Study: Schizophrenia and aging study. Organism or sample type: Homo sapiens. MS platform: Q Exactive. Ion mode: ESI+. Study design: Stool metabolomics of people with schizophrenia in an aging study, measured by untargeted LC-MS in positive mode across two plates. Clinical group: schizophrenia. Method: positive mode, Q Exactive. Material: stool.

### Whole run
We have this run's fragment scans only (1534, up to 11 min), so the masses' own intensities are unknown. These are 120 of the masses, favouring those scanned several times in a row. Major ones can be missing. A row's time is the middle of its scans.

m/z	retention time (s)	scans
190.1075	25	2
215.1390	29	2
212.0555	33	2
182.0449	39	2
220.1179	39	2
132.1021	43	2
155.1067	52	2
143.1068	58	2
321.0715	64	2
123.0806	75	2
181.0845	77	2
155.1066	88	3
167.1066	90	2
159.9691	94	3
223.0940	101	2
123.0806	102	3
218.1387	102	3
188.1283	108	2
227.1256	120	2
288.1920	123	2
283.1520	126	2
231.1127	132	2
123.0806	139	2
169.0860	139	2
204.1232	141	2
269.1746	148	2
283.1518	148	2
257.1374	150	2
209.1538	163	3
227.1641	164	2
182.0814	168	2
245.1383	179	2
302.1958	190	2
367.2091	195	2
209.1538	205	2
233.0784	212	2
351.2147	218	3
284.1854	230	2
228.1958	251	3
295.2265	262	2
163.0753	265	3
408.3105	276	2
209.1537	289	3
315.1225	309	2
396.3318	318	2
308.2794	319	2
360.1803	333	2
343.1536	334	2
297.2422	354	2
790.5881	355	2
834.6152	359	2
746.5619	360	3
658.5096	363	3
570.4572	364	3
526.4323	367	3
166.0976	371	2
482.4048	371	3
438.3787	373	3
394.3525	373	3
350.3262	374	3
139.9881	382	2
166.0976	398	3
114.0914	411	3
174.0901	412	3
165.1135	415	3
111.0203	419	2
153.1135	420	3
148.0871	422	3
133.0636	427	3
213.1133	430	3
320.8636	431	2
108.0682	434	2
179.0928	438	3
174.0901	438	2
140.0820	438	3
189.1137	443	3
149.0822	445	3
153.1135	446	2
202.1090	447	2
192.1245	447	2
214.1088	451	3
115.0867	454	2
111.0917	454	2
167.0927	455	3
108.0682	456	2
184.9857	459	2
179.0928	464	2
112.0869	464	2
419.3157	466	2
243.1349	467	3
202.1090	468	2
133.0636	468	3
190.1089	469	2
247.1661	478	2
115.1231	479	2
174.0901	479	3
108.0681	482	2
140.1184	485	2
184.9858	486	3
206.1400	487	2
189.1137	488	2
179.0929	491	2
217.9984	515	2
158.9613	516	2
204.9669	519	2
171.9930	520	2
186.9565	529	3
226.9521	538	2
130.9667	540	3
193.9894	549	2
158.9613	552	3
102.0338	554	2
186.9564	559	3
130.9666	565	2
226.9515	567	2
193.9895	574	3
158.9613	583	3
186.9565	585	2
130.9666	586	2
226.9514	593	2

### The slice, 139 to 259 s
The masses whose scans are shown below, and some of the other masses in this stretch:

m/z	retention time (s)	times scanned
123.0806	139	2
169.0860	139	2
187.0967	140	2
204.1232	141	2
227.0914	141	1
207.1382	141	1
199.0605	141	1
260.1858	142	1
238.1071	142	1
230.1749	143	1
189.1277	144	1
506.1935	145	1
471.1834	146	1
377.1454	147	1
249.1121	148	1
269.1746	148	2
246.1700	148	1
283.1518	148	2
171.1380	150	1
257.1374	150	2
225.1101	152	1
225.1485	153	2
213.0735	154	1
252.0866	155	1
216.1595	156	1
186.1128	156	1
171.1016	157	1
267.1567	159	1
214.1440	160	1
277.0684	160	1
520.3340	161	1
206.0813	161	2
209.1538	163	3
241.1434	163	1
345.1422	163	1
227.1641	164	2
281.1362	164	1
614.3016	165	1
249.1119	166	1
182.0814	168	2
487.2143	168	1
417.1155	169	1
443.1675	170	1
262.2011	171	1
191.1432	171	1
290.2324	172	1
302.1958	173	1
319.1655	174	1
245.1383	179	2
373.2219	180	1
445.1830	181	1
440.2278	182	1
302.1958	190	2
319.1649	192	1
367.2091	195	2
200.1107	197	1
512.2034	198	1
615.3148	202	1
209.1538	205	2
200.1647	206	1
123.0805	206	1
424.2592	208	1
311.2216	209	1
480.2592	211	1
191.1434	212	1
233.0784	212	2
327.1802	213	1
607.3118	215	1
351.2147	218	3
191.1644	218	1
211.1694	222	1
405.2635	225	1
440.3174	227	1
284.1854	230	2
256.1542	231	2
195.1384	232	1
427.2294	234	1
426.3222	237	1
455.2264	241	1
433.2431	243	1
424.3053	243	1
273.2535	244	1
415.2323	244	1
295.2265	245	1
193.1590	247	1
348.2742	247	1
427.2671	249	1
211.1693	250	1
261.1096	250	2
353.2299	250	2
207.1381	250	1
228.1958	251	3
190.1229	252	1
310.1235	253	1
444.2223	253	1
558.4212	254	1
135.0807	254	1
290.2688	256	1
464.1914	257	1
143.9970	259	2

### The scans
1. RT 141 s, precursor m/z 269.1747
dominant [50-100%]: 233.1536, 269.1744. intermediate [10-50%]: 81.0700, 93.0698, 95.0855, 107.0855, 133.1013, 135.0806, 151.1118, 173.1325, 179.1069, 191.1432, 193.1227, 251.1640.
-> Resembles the [M+H-H2O]+ spectrum of Dihydroartemisinin (CC1CCC2C(C)C(O)OC3OC4(C)CCC1C32OO4, m/z 267.1591); the precursor differs by +H2. Ion formula C15H25O4+. The link is tentative.
Peaks: m/z 81.0700 C6H9+ (C9H16O4 lost); m/z 93.0698 C7H9+ (C8H16O4 lost); m/z 95.0855 C7H11+ (C8H14O4 lost); m/z 107.0855 C8H11+ (C7H14O4 lost); m/z 133.1013 C10H13+ (C5H12O4 lost); m/z 135.0806 C9H11O+ (C6H14O3 lost); m/z 151.1118 C10H15O+ (C5H10O3 lost); m/z 173.1325 C13H17+; m/z 191.1432 C13H19O+ (C2H6O3 lost); m/z 193.1227 C12H17O2+ (C3H8O2 lost); m/z 233.1536 C15H21O2+ (2 H2O lost); m/z 251.1640 C15H23O3+ (H2O lost); m/z 269.1744 precursor

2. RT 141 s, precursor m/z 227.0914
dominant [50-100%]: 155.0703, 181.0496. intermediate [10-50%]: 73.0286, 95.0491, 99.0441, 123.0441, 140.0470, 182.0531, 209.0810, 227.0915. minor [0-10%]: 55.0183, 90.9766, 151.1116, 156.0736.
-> Likely formula C11H14O5 ([M+H]+, ion C11H15O5+). Class: Organooxygen compounds.
Peaks: m/z 55.0183 C3H3O+ (C8H12O4 lost); m/z 73.0286 C3H5O2+ (C8H10O3 lost); m/z 95.0491 C6H7O+ (C5H8O4 lost); m/z 99.0441 C5H7O2+ (C6H8O3 lost); m/z 123.0441 C7H7O2+ (C4H8O3 lost); m/z 140.0470 C7H8O3+•; m/z 155.0703 C8H11O3+ (C3H4O2 lost); m/z 181.0496 C9H9O4+ (C2H6O lost); m/z 209.0810 C11H13O4+ (H2O lost); m/z 227.0915 precursor
Candidates for C11H14O5 [M+H]+, with the chance of each: COc1cc(C(=O)CCO)cc(OC)c1O (0.44); COc1cc(C(=O)CCO)cc(CO)c1O (0.03); something else (0.53)

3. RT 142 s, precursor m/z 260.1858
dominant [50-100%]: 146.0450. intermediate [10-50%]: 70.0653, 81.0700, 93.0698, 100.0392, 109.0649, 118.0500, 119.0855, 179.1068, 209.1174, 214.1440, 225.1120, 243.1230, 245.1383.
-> Ion formula probably C13H26NO4+.
Peaks: m/z 70.0653 C4H8N+ (C9H18O4 lost); m/z 81.0700 C6H9+ (C7H17NO4 lost); m/z 93.0698 C7H9+; m/z 100.0392 C4H6NO2+ (C9H20O2 lost); m/z 109.0649 C7H9O+; m/z 118.0500 C4H8NO3+ (C9H18O lost); m/z 119.0855 C9H11+; m/z 146.0450 C5H8NO4+ (C8H18 lost); m/z 179.1068 C11H15O2+; m/z 214.1440 C11H20NO3+ (C2H6O lost)

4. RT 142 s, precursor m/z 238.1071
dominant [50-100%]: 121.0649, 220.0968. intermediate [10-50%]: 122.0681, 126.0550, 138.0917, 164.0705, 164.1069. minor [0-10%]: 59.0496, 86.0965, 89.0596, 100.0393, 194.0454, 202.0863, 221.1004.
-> Likely formula C12H15NO4 ([M+H]+, ion C12H16NO4+). Class: Phenols.
Peaks: m/z 59.0496 C3H7O+ (C9H9NO3 lost); m/z 86.0965 C5H12N+ (C7H4O4 lost); m/z 89.0596 C4H9O2+ (C8H7NO2 lost); m/z 100.0393 C4H6NO2+ (C8H10O2 lost); m/z 121.0649 C8H9O+ (C4H7NO3 lost); m/z 126.0550 C6H8NO2+ (C6H8O2 lost); m/z 138.0917 C8H12NO+ (C4H4O3 lost); m/z 164.0705 C9H10NO2+ (C3H6O2 lost); m/z 164.1069 C10H14NO+ (C2H2O3 lost); m/z 194.0454 C9H8NO4+ (C3H8 lost); m/z 202.0863 C12H12NO2+ (2 H2O lost); m/z 220.0968 C12H14NO3+ (H2O lost)
Candidates for C12H15NO4 [M+H]+, with the chance of each: 4-[2-(4-hydroxyphenyl)ethylamino]-4-oxobutanoic acid, O=C(O)CCC(=O)NCCc1ccc(O)cc1 (0.45); CC(C(=O)O)C(=O)NCCc1ccc(O)cc1 (0.04); something else (0.51)

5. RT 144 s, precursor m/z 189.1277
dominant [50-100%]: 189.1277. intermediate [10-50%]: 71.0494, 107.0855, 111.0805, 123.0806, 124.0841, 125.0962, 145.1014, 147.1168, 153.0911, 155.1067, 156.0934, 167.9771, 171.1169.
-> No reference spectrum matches. Formula: undetermined. Precursor loses H2O to 171.1169, C2H2O to 147.1168, C6H6 to 111.0805. By mass alone: 171.1169 C13H15+, 147.1168 C11H15+, 145.1014 C11H13+, 123.0806 C8H11O+, 111.0805 C7H11O+, 107.0855 C8H11+, 71.0494 C4H7O+.

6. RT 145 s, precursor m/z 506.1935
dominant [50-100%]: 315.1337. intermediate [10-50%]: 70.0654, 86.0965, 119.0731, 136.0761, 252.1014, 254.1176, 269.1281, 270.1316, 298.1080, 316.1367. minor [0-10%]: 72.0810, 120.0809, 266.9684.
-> Likely formula C27H27N3O7 ([M+H]+, ion C27H28N3O7+).
Peaks: m/z 70.0654 C4H8N+; m/z 72.0810 C4H10N+; m/z 86.0965 C5H12N+; m/z 119.0731 C8H9N+•; m/z 120.0809 C8H10N+; m/z 136.0761 C8H10NO+; m/z 252.1014 C16H14NO2+; m/z 254.1176 C16H16NO2+; m/z 269.1281 C16H17N2O2+; m/z 298.1080 C17H16NO4+; m/z 315.1337 C17H19N2O4+ (C10H9NO3 lost)

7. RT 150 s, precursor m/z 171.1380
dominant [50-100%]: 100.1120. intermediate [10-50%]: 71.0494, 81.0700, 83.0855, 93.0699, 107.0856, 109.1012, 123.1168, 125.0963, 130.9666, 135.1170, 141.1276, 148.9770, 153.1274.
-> Likely formula C10H18O2 ([M+H]+, ion C10H19O2+).
Peaks: m/z 71.0494 C4H7O+ (C6H12O lost); m/z 81.0700 C6H9+ (C4H10O2 lost); m/z 83.0855 C6H11+ (C4H8O2 lost); m/z 93.0699 C7H9+; m/z 107.0856 C8H11+; m/z 109.1012 C8H13+ (C2H6O2 lost); m/z 123.1168 C9H15+ (CH4O2 lost); m/z 125.0963 C8H13O+ (C2H6O lost); m/z 135.1170 C10H15+ (2 H2O lost); m/z 141.1276 C9H17O+ (CH2O lost); m/z 153.1274 C10H17O+ (H2O lost)

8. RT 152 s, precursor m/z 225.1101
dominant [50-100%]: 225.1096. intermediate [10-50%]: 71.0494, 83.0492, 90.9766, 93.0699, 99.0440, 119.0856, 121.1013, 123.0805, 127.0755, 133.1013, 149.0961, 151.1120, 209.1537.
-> Ion formula probably C10H18NaO4+. The call may need more than this one scan.
Peaks: m/z 71.0494 C4H7O+ (C6H11NaO3 lost); m/z 83.0492 C5H7O+ (C5H11NaO3 lost); m/z 93.0699 C7H9+; m/z 99.0440 C5H7O2+ (C5H11NaO2 lost); m/z 119.0856 C9H11+; m/z 121.1013 C9H13+; m/z 123.0805 C8H11O+; m/z 127.0755 C7H11O2+ (C3H7NaO2 lost); m/z 133.1013 C10H13+; m/z 149.0961 C10H13O+; m/z 151.1120 C10H15O+; m/z 225.1096 precursor

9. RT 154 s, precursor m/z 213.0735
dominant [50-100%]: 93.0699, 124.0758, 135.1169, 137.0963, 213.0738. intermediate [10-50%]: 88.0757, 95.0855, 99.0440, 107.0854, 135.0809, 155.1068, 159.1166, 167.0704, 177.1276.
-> Ion formula probably C8H14NaO5+. The call may need more than this one scan. Some main peaks are unassigned, so the spectrum may be mixed.

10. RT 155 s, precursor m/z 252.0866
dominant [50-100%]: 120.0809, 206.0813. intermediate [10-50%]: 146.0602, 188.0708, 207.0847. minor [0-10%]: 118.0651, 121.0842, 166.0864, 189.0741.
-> [M+H]+ of C12H13NO5, probably n-carboxyacetyl-d-phenylalanine, O=C(O)CC(=O)NC(Cc1ccccc1)C(=O)O. Class: Carboxylic acids and derivatives.
Peaks: m/z 118.0651 C8H8N+ (C4H6O5 lost); m/z 120.0809 C8H10N+ phenylalanine immonium; m/z 146.0602 C9H8NO+ (C3H6O4 lost); m/z 188.0708 C11H10NO2+ (CH2O2 + H2O lost); m/z 206.0813 C11H12NO3+ (CH2O2 lost)
Candidates for C12H13NO5 [M+H]+, with the chance of each: n-carboxyacetyl-d-phenylalanine, O=C(O)CC(=O)NC(Cc1ccccc1)C(=O)O (0.75); something else (0.25)

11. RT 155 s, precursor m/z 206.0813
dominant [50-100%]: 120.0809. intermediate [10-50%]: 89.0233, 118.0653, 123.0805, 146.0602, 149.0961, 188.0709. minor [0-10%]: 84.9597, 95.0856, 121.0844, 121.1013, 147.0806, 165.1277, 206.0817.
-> Ion formula probably C11H12NO3+. May be an in-source fragment.
Peaks: m/z 89.0233 C3H5O3+ (C8H7N lost); m/z 118.0653 C8H8N+ (C3H4O3 lost); m/z 120.0809 C8H10N+ (C3H2O3 lost); m/z 123.0805 C8H11O+ (C3HNO2 lost); m/z 146.0602 C9H8NO+ (C2H4O2 lost); m/z 147.0806 C10H11O+ (CHNO2 lost); m/z 188.0709 C11H10NO2+ (H2O lost); m/z 206.0817 precursor

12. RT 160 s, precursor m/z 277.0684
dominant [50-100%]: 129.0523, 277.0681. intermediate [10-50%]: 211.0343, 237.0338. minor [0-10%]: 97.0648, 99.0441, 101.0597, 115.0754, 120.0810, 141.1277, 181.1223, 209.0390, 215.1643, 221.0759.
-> Likely formula C12H14O6 ([M+Na]+, ion C12H14NaO6+). This ion alone may not settle the call.
Peaks: m/z 97.0648 C6H9O+ (C6H5NaO5 lost); m/z 99.0441 C5H7O2+ (C7H7NaO4 lost); m/z 101.0597 C5H9O2+ (C7H5NaO4 lost); m/z 115.0754 C6H11O2+ (C6H3NaO4 lost); m/z 129.0523 C4H10NaO3+ (C8H4O3 lost); m/z 277.0681 precursor

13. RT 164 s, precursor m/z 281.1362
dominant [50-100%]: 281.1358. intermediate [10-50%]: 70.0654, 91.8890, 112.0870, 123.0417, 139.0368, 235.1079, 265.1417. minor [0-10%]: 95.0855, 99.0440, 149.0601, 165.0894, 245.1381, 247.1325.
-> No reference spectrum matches. Formula: undetermined. By mass alone: 112.0870 C5H10N3+, 99.0440 C5H7O2+, 95.0855 C7H11+, 70.0654 C4H8N+. Often a marker: 70.0654 (proline immonium); isomers are possible.

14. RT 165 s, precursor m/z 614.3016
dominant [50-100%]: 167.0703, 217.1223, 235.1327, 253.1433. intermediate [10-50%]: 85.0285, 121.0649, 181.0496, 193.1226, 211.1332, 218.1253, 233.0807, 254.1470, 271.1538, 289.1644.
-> [M+NH4]+ of C26H44O15; a weak lead is CC(CC=CCC(C)C(CC(=O)O)OC1OC(COC2OC(C)C(O)C(O)C2O)C(O)C(O)C1O)C(O)CC(=O)O or something close to it.
Peaks: m/z 85.0285 C4H5O2+; m/z 121.0649 C8H9O+; m/z 167.0703 C9H11O3+; m/z 181.0496 C9H9O4+; m/z 193.1226 C12H17O2+; m/z 211.1332 C12H19O3+; m/z 217.1223 C14H17O2+; m/z 233.0807 C13H13O4+; m/z 235.1327 C14H19O3+; m/z 253.1433 C14H21O4+; m/z 271.1538 C14H23O5+; m/z 289.1644 C14H25O6+
Candidates for C26H44O15 [M+NH4]+, with the chance of each: CC(CC=CCC(C)C(CC(=O)O)OC1OC(COC2OC(C)C(O)C(O)C2O)C(O)C(O)C1O)C(O)CC(=O)O (0.12); something else (0.88)

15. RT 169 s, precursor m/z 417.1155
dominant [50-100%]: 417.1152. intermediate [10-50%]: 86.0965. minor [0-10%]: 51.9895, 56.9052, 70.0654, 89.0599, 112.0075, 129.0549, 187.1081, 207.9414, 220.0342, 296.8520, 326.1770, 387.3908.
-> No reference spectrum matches. Formula: undetermined. By mass alone: 129.0549 C6H9O3+, 89.0599 C4H9O2+, 86.0965 C5H12N+, 70.0654 C4H8N+. Often a marker: 89.0599 (polyethylene glycol unit), 86.0965 (leucine or isoleucine immonium), 70.0654 (proline immonium); isomers are possible.

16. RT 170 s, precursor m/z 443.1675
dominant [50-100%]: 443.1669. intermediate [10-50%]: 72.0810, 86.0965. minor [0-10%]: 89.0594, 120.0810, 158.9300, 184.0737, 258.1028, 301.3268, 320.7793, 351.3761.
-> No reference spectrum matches. Formula: undetermined. By mass alone: 120.0810 C8H10N+, 89.0594 C4H9O2+, 86.0965 C5H12N+, 72.0810 C4H10N+. Often a marker: 120.0810 (phenylalanine immonium), 89.0594 (polyethylene glycol unit); isomers are possible.

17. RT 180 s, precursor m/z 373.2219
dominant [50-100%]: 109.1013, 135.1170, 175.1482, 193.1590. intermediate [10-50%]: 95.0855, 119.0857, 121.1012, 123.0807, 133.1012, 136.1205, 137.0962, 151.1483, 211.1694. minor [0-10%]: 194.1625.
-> Likely formula C19H32O7 ([M+H]+, ion C19H33O7+). Class: Fatty Acyls.
Peaks: m/z 95.0855 C7H11+; m/z 109.1013 C8H13+; m/z 119.0857 C9H11+; m/z 121.1012 C9H13+; m/z 123.0807 C8H11O+; m/z 133.1012 C10H13+; m/z 135.1170 C10H15+; m/z 137.0962 C9H13O+; m/z 151.1483 C11H19+; m/z 175.1482 C13H19+ (C6H14O7 lost); m/z 193.1590 C13H21O+ (C6H12O6 lost); m/z 211.1694 C13H23O2+ (C6H10O5 lost)
Candidates for C19H32O7 [M+H]+, with the chance of each: CC1=CC(=O)CC(C)(C)C1CCC(C)OC1OC(CO)C(O)C(O)C1O (0.12); something else (0.88)

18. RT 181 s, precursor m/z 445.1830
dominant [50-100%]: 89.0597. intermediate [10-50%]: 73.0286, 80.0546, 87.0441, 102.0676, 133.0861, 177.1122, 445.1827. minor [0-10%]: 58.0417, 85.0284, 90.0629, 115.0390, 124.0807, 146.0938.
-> Ion formula probably C22H30NaO8+. This scan alone may not settle the call.
Peaks: m/z 73.0286 C3H5O2+; m/z 87.0441 C4H7O2+; m/z 89.0597 C4H9O2+; m/z 115.0390 C5H7O3+; m/z 133.0861 C6H13O3+; m/z 177.1122 C8H17O4+; m/z 445.1827 precursor

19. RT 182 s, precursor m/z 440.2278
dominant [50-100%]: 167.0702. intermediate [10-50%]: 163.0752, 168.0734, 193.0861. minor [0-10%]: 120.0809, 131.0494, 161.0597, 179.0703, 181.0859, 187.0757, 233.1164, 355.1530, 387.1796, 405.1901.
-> Tentatively 5,5'-Dimethoxysecoisolariciresinol, COc1cc(CC(CO)C(CO)Cc2cc(OC)c(O)c(OC)c2)cc(OC)c1O (C22H30O8, [M+NH4]+). Class: Dibenzylbutane lignans.
Peaks: m/z 131.0494 C9H7O+; m/z 161.0597 C10H9O2+; m/z 163.0752 C10H11O2+; m/z 167.0702 C9H11O3+; m/z 179.0703 C10H11O3+; m/z 181.0859 C10H13O3+; m/z 193.0861 C11H13O3+; m/z 405.1901 C22H29O7+ (H2O + NH3 lost)
Candidates for C22H30O8 [M+NH4]+, with the chance of each: 5,5'-Dimethoxysecoisolariciresinol, COc1cc(CC(CO)C(CO)Cc2cc(OC)c(O)c(OC)c2)cc(OC)c1O (0.52); something else (0.48)

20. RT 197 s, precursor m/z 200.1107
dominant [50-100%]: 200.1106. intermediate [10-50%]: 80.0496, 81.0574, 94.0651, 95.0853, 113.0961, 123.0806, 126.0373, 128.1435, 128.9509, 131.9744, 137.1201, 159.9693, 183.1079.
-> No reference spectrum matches. Formula: undetermined. By mass alone: 128.1435 C8H18N+, 123.0806 C8H11O+, 113.0961 C7H13O+, 95.0853 C7H11+, 94.0651 C6H8N+, 80.0496 C5H6N+.

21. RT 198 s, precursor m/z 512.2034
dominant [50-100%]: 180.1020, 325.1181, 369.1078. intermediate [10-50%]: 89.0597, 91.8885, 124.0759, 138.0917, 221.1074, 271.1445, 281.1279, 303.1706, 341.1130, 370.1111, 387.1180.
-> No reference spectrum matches. Formula: undetermined. By mass alone: 138.0917 C8H12NO+, 124.0759 C7H10NO+, 89.0597 C4H9O2+. Often a marker: 89.0597 (polyethylene glycol unit); isomers are possible.

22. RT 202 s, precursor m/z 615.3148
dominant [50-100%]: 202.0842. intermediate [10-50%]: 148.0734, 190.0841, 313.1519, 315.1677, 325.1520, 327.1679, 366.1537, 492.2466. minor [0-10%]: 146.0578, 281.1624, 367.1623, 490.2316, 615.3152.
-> Tentatively Urobilinogen, CCC1=C(C)C(Cc2[nH]c(Cc3[nH]c(CC4NC(=O)C(C)=C4CC)c(C)c3CCC(=O)O)c(CCC(=O)O)c2C)NC1=O (C33H44N4O6, [M+Na]+). Class: Tetrapyrroles and derivatives.
Peaks: m/z 146.0578 C7H9NNaO+; m/z 148.0734 C7H11NNaO+; m/z 190.0841 C9H13NNaO2+; m/z 202.0842 C10H13NNaO2+; m/z 281.1624 C16H22N2NaO+; m/z 313.1519 C16H22N2NaO3+; m/z 315.1677 C16H24N2NaO3+; m/z 325.1520 C17H22N2NaO3+; m/z 327.1679 C17H24N2NaO3+; m/z 366.1537 C16H22N4O6+•; m/z 490.2316 C26H33N3NaO5+ (C7H11NO lost); m/z 492.2466 C26H35N3NaO5+ (C7H9NO lost); m/z 615.3152 precursor
Candidates for C33H44N4O6 [M+Na]+, with the chance of each: Urobilinogen, CCC1=C(C)C(Cc2[nH]c(Cc3[nH]c(CC4NC(=O)C(C)=C4CC)c(C)c3CCC(=O)O)c(CCC(=O)O)c2C)NC1=O (0.63); CCC1=C(C)C(Cc2[nH]c(Cc3[nH]c(CC4NC(=O)C(CC)=C4C)c(C)c3CCC(=O)O)c(CCC(=O)O)c2C)NC1=O (0.04); something else (0.33)

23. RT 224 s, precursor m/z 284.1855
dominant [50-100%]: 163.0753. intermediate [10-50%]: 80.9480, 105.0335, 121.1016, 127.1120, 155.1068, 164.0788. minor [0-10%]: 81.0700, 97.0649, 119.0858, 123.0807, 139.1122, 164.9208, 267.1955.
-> Likely formula C15H22O4 ([M+NH4]+, ion C15H26NO4+). Some main peaks are unassigned, so the spectrum may be mixed.

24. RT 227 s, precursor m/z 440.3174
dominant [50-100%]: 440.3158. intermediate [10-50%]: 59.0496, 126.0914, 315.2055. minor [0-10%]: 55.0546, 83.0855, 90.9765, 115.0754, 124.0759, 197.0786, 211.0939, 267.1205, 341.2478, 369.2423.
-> Ion formula probably C28H42NO3+. This scan alone may not settle the call.
Peaks: m/z 55.0546 C4H7+; m/z 59.0496 C3H7O+; m/z 83.0855 C6H11+; m/z 115.0754 C6H11O2+; m/z 124.0759 C7H10NO+; m/z 126.0914 C7H12NO+; m/z 341.2478 C23H33O2+ (C5H9NO lost); m/z 369.2423 C24H33O3+ (C4H9N lost); m/z 440.3158 precursor

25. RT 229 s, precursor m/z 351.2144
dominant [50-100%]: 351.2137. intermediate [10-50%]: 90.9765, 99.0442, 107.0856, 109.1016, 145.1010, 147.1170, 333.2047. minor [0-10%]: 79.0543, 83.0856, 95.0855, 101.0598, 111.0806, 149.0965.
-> Ion formula probably C18H32NaO5+. This ion alone may not settle the call.
Peaks: m/z 79.0543 C6H7+; m/z 83.0856 C6H11+; m/z 95.0855 C7H11+; m/z 99.0442 C5H7O2+; m/z 101.0598 C5H9O2+; m/z 107.0856 C8H11+; m/z 109.1016 C8H13+; m/z 111.0806 C7H11O+; m/z 145.1010 C11H13+; m/z 147.1170 C11H15+; m/z 149.0965 C10H13O+; m/z 333.2047 C18H30NaO4+ (H2O lost); m/z 351.2137 precursor

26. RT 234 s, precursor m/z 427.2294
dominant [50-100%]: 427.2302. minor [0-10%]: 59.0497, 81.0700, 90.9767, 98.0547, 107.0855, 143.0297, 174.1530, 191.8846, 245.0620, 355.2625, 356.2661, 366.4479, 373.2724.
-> Ion formula probably C20H36NaO8+. This scan alone may not settle the call.

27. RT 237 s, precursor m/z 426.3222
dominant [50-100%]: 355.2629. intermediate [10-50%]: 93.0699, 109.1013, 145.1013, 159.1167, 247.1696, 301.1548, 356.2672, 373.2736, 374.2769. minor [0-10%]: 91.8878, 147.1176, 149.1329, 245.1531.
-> [M+NH4]+ of C24H40O5; a weak lead is cholic acid, CC(CCC(=O)O)C1CCC2C3C(O)CC4CC(O)CCC4(C)C3CC(O)C12C or something close to it.
Peaks: m/z 93.0699 C7H9+; m/z 109.1013 C8H13+; m/z 145.1013 C11H13+; m/z 147.1176 C11H15+; m/z 149.1329 C11H17+; m/z 159.1167 C12H15+; m/z 355.2629 C24H35O2+; m/z 373.2736 C24H37O3+ (2 H2O + NH3 lost)
Candidates for C24H40O5 [M+NH4]+, with the chance of each: cholic acid, CC(CCC(=O)O)C1CCC2C3C(O)CC4CC(O)CCC4(C)C3CC(O)C12C (0.26); Muricholic acid, CC(CCC(=O)O)C1CCC2C3C(O)C(O)C4CC(O)CCC4(C)C3CCC12C (0.12); 1beta,3alpha,7alpha-Trihydroxy-5beta-cholan-24-oic Acid, CC(CCC(=O)O)C1CCC2C3C(O)CC4CC(O)CC(O)C4(C)C3CCC12C (0.03); avicholic acid, CC(CCC(=O)O)C1C(O)CC2C3C(O)CC4CC(O)CCC4(C)C3CCC21C (0.03); CC(CCC(=O)O)C1CC(O)C2C3CCC4CC(O)CCC4(C)C3C(O)CC12C (0.03); something else (0.53)

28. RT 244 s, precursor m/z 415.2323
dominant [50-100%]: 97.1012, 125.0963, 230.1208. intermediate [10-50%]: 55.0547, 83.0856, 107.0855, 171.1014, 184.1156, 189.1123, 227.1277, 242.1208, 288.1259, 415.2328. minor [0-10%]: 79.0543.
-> The ion is C21H35O8+. This scan alone may not settle the call.
Peaks: m/z 55.0547 C4H7+; m/z 79.0543 C6H7+; m/z 83.0856 C6H11+; m/z 97.1012 C7H13+; m/z 107.0855 C8H11+; m/z 125.0963 C8H13O+; m/z 171.1014 C9H15O3+; m/z 189.1123 C9H17O4+; m/z 227.1277 C12H19O4+ (C9H16O4 lost); m/z 415.2328 precursor

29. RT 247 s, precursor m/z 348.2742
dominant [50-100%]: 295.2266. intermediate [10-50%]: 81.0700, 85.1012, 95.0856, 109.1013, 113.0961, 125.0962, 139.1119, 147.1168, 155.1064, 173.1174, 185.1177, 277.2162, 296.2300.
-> Likely formula C18H34O5 ([M+NH4]+, ion C18H38NO5+).
Peaks: m/z 81.0700 C6H9+; m/z 85.1012 C6H13+; m/z 95.0856 C7H11+; m/z 109.1013 C8H13+; m/z 113.0961 C7H13O+; m/z 125.0962 C8H13O+; m/z 139.1119 C9H15O+; m/z 147.1168 C11H15+; m/z 155.1064 C9H15O2+; m/z 173.1174 C9H17O3+ (C9H21NO2 lost); m/z 185.1177 C10H17O3+; m/z 277.2162 C18H29O2+; m/z 295.2266 C18H31O3+ (2 H2O + NH3 lost)

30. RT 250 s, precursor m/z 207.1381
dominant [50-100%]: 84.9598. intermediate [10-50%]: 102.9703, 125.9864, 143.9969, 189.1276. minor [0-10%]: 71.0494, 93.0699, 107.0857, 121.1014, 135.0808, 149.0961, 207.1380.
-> Ion formula probably C13H19O2+. The call may need more than this one scan. Some main peaks are unassigned, so the spectrum may be mixed.

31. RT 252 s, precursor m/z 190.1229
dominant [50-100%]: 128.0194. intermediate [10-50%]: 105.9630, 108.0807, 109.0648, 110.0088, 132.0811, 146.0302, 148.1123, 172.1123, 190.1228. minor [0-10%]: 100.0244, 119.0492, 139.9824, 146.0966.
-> Likely formula C12H15NO ([M+H]+, ion C12H16NO+). Some main peaks are unassigned, so the spectrum may be mixed.

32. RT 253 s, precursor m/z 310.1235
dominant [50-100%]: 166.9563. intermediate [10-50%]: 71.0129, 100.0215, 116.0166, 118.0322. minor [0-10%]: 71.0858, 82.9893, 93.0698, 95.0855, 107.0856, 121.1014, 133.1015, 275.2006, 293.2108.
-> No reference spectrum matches. Formula: undetermined. By mass alone: 133.1015 C10H13+, 121.1014 C9H13+, 107.0856 C8H11+, 95.0855 C7H11+, 93.0698 C7H9+, 71.0858 C5H11+, 71.0129 C3H3O2+.

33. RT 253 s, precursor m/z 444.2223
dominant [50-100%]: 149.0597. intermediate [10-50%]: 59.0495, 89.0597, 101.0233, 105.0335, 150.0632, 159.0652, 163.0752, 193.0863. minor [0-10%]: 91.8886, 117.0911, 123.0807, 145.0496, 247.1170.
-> Likely formula C21H30O9 ([M+NH4]+, ion C21H34NO9+). Class: Benzene and substituted derivatives.
Peaks: m/z 59.0495 C3H7O+; m/z 89.0597 C4H9O2+; m/z 101.0233 C4H5O3+; m/z 105.0335 C7H5O+; m/z 117.0911 C6H13O2+; m/z 123.0807 C8H11O+; m/z 145.0496 C6H9O4+; m/z 149.0597 C9H9O2+; m/z 159.0652 C7H11O4+; m/z 163.0752 C10H11O2+; m/z 193.0863 C11H13O3+; m/z 247.1170 C11H19O6+ (C10H15NO3 lost)

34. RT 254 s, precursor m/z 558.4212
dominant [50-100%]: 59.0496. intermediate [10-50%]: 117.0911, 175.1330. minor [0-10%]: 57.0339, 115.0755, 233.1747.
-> Best structure, with high confidence: PPG (9), CC(O)COC(C)COC(C)COC(C)COC(C)COC(C)COC(C)COC(C)COC(C)CO (C27H56O10, [M+NH4]+). Class: Organooxygen compounds.
Peaks: m/z 57.0339 C3H5O+; m/z 59.0496 C3H7O+; m/z 115.0755 C6H11O2+; m/z 117.0911 C6H13O2+; m/z 175.1330 C9H19O3+; m/z 233.1747 C12H25O4+
Candidates for C27H56O10 [M+NH4]+, with the chance of each: PPG (9), CC(O)COC(C)COC(C)COC(C)COC(C)COC(C)COC(C)COC(C)COC(C)CO (0.97); something else (0.03)

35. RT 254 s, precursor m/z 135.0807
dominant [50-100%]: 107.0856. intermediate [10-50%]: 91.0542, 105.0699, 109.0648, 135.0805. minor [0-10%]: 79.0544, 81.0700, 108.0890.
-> Likely formula C9H10O ([M+H]+, ion C9H11O+). Class: Benzene and substituted derivatives.
Peaks: m/z 79.0544 C6H7+ (C3H4O lost); m/z 91.0542 C7H7+ (C2H4O lost); m/z 105.0699 C8H9+ (CH2O lost); m/z 107.0856 C8H11+ (CO lost); m/z 109.0648 C7H9O+ (C2H2 lost); m/z 135.0805 precursor
Candidates for C9H10O [M+H]+, with the chance of each: 3,4-Dimethylbenzaldehyde, Cc1ccc(C=O)cc1C (0.15); 2,4-Dimethylbenzaldehyde, Cc1ccc(C=O)c(C)c1 (0.07); 3,5-Dimethylbenzaldehyde, Cc1cc(C)cc(C=O)c1 (0.04); something else (0.74)

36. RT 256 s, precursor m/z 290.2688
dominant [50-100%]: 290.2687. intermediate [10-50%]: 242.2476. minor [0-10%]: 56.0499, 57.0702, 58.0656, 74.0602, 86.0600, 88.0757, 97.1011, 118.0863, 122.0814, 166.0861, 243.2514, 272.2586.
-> The ion is C16H36NO3+. Class: Organonitrogen compounds.
Peaks: m/z 56.0499 C3H6N+; m/z 57.0702 C4H9+; m/z 58.0656 C3H8N+; m/z 74.0602 C3H8NO+; m/z 86.0600 C4H8NO+; m/z 88.0757 C4H10NO+; m/z 97.1011 C7H13+; m/z 118.0863 C5H12NO2+ (C11H24O lost); m/z 122.0814 C4H12NO3+ (C12H24 lost); m/z 242.2476 C15H32NO+ (CH4O2 lost); m/z 272.2586 C16H34NO2+ (H2O lost); m/z 290.2687 precursor

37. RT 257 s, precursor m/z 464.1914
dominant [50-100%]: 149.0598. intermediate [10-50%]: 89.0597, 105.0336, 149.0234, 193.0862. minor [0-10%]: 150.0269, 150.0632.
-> Likely formula C23H26O9 ([M+NH4]+, ion C23H30NO9+). Class: Benzene and substituted derivatives.
Peaks: m/z 89.0597 C4H9O2+; m/z 105.0336 C7H5O+; m/z 149.0234 C8H5O3+; m/z 149.0598 C9H9O2+; m/z 193.0862 C11H13O3+
Candidates for C23H26O9 [M+NH4]+, with the chance of each: O=C(OCCOCCOC(=O)c1ccccc1C(=O)OCCOCCO)c1ccccc1 (in silico) (0.23); something else (0.77)

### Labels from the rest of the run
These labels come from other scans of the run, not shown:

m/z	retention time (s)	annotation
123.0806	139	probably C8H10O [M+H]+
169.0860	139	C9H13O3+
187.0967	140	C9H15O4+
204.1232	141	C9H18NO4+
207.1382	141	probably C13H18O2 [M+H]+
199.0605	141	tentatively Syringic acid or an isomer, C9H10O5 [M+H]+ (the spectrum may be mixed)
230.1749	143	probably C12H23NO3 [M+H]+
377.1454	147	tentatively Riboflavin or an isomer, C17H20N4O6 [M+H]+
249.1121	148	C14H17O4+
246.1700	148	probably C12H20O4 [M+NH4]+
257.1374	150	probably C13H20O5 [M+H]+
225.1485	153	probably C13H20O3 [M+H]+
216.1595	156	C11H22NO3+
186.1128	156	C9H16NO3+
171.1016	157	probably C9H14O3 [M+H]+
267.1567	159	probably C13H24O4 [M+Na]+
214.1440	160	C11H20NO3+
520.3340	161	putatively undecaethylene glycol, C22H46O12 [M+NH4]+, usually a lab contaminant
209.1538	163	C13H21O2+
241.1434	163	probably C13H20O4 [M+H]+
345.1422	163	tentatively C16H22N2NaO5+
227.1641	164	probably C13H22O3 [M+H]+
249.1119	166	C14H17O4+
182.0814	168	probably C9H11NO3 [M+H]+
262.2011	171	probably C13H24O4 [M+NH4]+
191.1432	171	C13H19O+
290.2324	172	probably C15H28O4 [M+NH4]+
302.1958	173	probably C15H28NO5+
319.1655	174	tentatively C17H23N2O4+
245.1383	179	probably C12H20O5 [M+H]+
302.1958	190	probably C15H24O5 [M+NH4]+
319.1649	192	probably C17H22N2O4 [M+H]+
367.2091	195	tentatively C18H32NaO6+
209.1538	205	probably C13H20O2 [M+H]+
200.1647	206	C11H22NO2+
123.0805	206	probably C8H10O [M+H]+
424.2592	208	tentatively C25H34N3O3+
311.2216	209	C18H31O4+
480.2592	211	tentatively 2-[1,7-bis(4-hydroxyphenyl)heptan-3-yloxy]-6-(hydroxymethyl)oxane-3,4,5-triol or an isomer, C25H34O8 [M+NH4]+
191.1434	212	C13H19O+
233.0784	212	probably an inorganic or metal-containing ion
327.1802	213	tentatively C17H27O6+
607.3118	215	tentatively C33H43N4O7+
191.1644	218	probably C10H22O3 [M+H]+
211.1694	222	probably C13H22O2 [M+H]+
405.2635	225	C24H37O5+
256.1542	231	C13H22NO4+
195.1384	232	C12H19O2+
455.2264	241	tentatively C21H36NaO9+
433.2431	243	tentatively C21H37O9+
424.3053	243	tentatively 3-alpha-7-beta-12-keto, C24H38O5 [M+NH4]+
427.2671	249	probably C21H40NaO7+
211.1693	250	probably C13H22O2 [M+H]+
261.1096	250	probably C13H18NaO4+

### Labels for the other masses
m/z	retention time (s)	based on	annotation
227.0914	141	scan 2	probably C11H14O5 [M+H]+
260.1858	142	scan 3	tentatively C13H26NO4+
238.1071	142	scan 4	probably C12H15NO4 [M+H]+
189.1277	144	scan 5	not assigned
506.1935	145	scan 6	probably C27H27N3O7 [M+H]+
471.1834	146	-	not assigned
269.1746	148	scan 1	C15H25O4+
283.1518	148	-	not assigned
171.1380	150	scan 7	probably C10H18O2 [M+H]+
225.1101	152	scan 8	tentatively C10H18NaO4+
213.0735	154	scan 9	tentatively C8H14NaO5+ (the spectrum may be mixed)
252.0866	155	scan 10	likely n-carboxyacetyl-d-phenylalanine, C12H13NO5 [M+H]+
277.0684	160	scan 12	probably C12H14O6 [M+Na]+
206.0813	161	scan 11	tentatively C11H12NO3+
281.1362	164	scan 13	not assigned
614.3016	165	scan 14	tentatively CC(CC=CCC(C)C(CC(=O)O)OC1OC(COC2OC(C)C(O)C(O)C2O)C(O)C(O)C1O)C(O)CC(=O)O or an isomer, C26H44O15 [M+NH4]+
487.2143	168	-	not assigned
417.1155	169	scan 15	not assigned
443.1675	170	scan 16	not assigned
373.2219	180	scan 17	probably C19H32O7 [M+H]+
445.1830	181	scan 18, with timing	probably [M+Na]+ of the molecule that gives 440.2278 (tentatively 5,5'-Dimethoxysecoisolariciresinol)
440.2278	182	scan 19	tentatively 5,5'-Dimethoxysecoisolariciresinol, C22H30O8 [M+NH4]+
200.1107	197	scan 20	not assigned
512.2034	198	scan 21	not assigned
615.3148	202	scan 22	tentatively Urobilinogen, C33H44N4O6 [M+Na]+
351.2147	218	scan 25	tentatively C18H32NaO5+
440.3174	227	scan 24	tentatively C28H42NO3+
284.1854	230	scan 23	probably C15H22O4 [M+NH4]+ (the spectrum may be mixed)
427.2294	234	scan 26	tentatively C20H36NaO8+
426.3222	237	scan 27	tentatively cholic acid or an isomer, C24H40O5 [M+NH4]+
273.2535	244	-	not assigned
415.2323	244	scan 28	probably C21H35O8+
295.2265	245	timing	probably [M+H-2H2O]+ of the molecule that gives 348.2742 (C18H34O5)
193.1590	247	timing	probably [M+H-H2O]+ of the molecule that gives 211.1693 (C13H22O2)
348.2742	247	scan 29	probably C18H34O5 [M+NH4]+
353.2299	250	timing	probably [M+Na]+ of the molecule that gives 348.2742 (C18H34O5)
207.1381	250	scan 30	tentatively C13H19O2+ (the spectrum may be mixed)
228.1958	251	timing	probably [M+NH4]+ of the molecule that gives 211.1693 (C13H22O2)
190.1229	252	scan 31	probably C12H15NO [M+H]+ (the spectrum may be mixed)
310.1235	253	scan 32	not assigned
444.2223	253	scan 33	probably C21H30O9 [M+NH4]+
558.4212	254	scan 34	PPG (9), C27H56O10 [M+NH4]+, usually a lab contaminant
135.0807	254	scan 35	probably C9H10O [M+H]+
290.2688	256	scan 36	C16H36NO3+
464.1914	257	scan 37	probably C23H26O9 [M+NH4]+
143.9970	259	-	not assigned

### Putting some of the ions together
- At 182 s, 2 masses probably come from one molecule, tentatively 5,5'-Dimethoxysecoisolariciresinol (C22H30O8): 440.2278 [M+NH4]+ and 445.1830 [M+Na]+.
- At 247 s, 3 masses probably come from one molecule, C18H34O5: 348.2742 [M+NH4]+, 353.2299 [M+Na]+ and 295.2265 [M+H-2H2O]+.
- At 250 s, 3 masses probably come from one molecule, C13H22O2: 211.1693 [M+H]+, 228.1958 [M+NH4]+ and 193.1590 [M+H-H2O]+.